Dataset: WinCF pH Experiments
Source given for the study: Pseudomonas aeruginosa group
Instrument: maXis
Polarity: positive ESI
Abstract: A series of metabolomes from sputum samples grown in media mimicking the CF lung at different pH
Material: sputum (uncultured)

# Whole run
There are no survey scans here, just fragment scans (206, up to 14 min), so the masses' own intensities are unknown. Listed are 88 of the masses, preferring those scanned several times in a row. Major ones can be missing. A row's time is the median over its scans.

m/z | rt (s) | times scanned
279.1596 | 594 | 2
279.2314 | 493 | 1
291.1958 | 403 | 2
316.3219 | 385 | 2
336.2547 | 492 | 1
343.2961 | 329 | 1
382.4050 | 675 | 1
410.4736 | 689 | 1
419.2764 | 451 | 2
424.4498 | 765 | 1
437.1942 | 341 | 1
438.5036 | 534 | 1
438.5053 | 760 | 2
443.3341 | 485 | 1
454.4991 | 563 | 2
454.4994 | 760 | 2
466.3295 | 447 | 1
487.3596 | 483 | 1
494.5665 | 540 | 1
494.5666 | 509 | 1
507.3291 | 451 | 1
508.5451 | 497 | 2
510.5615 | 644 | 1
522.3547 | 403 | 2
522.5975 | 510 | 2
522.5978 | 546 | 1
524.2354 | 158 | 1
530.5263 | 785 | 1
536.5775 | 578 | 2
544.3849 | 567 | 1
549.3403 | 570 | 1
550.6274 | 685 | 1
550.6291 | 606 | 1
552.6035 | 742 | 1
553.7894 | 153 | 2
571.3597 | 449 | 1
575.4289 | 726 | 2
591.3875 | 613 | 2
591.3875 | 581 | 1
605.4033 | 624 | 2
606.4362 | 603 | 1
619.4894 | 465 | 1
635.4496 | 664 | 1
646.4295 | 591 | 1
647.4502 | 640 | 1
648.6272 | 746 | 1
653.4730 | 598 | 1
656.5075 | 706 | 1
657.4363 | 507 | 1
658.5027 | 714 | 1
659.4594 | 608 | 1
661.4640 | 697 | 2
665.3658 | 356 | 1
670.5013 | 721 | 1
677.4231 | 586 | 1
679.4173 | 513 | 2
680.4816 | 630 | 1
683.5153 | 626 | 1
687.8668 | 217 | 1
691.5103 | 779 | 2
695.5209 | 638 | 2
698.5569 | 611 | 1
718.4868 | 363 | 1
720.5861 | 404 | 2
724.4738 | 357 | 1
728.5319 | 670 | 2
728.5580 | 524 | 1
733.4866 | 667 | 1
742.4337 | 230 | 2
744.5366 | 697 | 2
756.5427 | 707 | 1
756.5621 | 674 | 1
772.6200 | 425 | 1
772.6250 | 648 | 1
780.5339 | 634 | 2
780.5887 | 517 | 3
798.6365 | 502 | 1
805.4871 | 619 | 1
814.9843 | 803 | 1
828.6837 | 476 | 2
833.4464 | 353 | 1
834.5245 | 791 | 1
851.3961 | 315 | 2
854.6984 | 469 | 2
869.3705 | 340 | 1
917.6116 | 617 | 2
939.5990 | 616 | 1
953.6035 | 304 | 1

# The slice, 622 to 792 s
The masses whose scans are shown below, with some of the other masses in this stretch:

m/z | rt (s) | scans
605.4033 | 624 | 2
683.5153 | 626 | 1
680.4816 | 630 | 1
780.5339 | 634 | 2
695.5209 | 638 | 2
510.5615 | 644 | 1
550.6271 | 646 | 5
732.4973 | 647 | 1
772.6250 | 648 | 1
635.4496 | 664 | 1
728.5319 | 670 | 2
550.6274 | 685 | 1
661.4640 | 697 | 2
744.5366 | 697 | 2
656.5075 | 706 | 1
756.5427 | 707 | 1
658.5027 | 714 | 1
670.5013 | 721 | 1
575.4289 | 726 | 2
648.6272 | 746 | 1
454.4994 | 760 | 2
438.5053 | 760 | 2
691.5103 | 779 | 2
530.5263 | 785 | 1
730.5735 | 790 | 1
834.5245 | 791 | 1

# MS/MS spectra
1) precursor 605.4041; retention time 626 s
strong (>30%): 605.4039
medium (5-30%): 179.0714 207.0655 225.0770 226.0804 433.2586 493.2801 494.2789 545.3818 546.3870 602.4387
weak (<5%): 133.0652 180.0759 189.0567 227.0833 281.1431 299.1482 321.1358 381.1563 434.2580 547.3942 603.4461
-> Tentative composition C33H58NaO8+. This ion alone may not settle the call.

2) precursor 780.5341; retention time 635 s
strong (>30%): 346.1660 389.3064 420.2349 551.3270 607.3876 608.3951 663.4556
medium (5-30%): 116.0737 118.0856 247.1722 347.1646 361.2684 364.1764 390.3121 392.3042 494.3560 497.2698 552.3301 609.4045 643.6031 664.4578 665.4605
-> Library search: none. No formula scored well. Low-mass fragments fit 118.0856 C5H12NO2+.

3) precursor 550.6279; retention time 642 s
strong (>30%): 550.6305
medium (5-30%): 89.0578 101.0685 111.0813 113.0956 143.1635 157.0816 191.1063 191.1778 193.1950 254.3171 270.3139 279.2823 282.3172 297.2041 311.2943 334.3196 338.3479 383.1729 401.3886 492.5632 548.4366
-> Tentative composition C38H80N+.

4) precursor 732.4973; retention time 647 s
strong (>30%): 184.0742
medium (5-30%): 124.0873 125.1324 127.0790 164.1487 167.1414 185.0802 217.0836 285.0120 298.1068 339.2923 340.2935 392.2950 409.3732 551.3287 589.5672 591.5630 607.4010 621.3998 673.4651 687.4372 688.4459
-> Fragment formulas: 687.4372 C40H64O7P+, 392.2950 C27H38NO+, 298.1068 C17H16NO4+, 217.0836 C6H18O6P+, 184.0742 C5H15NO4P+, 125.1324 C9H17+. Lipid: PC O-34:8 (C42H70NO7P, [M+H]+). Only the total of carbons and double bonds is known.

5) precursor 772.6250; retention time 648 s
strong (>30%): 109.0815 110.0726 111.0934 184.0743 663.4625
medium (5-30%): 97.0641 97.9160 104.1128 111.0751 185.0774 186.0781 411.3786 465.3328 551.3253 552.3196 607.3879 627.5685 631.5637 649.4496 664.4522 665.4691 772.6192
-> Assigned product ions: 631.5637 C41H75O4+, 627.5685 C42H75O3+, 465.3328 C24H50O6P+, 97.0641 C6H9O+. [M+H]+ of PC O-36:2, C44H86NO7P (rule-based lipid annotation).

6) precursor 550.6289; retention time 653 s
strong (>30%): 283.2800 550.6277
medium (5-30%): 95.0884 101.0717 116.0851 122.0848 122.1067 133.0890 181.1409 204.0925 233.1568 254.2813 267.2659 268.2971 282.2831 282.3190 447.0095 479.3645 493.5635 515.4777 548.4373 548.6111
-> Tentative composition C38H80N+. Much of the strong signal is not assigned to this ion.

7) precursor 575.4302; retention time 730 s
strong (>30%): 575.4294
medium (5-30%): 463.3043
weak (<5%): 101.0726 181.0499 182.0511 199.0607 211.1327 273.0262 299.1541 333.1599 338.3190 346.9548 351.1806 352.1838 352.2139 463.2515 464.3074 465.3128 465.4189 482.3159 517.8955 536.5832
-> Tentative composition C33H60NaO6+. This scan alone may not settle the call. (p = 0.80)

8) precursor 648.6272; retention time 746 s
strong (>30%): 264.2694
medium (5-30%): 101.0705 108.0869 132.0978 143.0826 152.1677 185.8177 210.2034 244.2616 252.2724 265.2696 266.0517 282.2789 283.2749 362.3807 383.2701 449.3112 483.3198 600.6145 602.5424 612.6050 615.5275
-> Lipid: Cer 18:1;O2/24:1 (C42H81NO3, [M+H]+). Double-bond positions are not determined.

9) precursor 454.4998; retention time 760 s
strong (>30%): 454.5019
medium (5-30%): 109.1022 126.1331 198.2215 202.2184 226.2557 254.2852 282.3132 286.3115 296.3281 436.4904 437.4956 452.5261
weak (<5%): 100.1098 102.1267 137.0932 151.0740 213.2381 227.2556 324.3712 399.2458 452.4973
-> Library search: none. No formula scored well. Precursor loses H2O to 436.4904. Low-mass fragments fit 102.1267 C6H16N+.

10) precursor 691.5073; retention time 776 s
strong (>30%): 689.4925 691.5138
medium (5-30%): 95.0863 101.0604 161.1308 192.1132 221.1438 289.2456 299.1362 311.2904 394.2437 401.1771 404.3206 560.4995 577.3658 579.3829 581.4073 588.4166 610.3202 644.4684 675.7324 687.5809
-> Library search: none. No formula scored well. Low-mass fragments fit 101.0604 C5H9O2+, 95.0863 C7H11+.

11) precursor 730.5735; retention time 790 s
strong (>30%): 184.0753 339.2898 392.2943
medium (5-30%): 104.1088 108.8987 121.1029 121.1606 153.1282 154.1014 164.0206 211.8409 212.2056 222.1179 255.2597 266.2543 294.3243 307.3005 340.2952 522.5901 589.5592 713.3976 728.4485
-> Assigned ions: 339.2898 C21H39O3+, 307.3005 C21H39O+, 184.0753 C12H10NO+, 153.1282 C10H17O+. Ion formula C41H81NO7P+; adduct and structure open. (p = 0.99) Class: Glycerophospholipids.

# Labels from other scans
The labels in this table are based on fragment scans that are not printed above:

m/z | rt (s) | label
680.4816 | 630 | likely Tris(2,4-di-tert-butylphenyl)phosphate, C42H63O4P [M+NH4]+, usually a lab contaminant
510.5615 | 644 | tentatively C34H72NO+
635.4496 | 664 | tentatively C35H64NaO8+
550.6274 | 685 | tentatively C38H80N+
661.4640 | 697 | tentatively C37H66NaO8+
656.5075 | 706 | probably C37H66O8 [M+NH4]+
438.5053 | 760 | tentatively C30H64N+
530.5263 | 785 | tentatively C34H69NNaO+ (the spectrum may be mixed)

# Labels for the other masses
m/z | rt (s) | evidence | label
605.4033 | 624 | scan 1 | tentatively C33H58NaO8+
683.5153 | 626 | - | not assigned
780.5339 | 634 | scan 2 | not assigned
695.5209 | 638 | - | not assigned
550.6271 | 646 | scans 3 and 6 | tentatively C38H80N+
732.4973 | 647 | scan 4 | PC O-34:8, C42H70NO7P [M+H]+
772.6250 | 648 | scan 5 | PC O-36:2, C44H86NO7P [M+H]+
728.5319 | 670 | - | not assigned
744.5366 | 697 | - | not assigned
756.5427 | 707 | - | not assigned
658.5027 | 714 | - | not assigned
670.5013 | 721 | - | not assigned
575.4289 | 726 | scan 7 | tentatively C33H60NaO6+
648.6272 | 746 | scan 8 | Cer 18:1;O2/24:1, C42H81NO3 [M+H]+
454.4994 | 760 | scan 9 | not assigned
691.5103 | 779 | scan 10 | not assigned
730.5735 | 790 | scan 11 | C41H81NO7P+
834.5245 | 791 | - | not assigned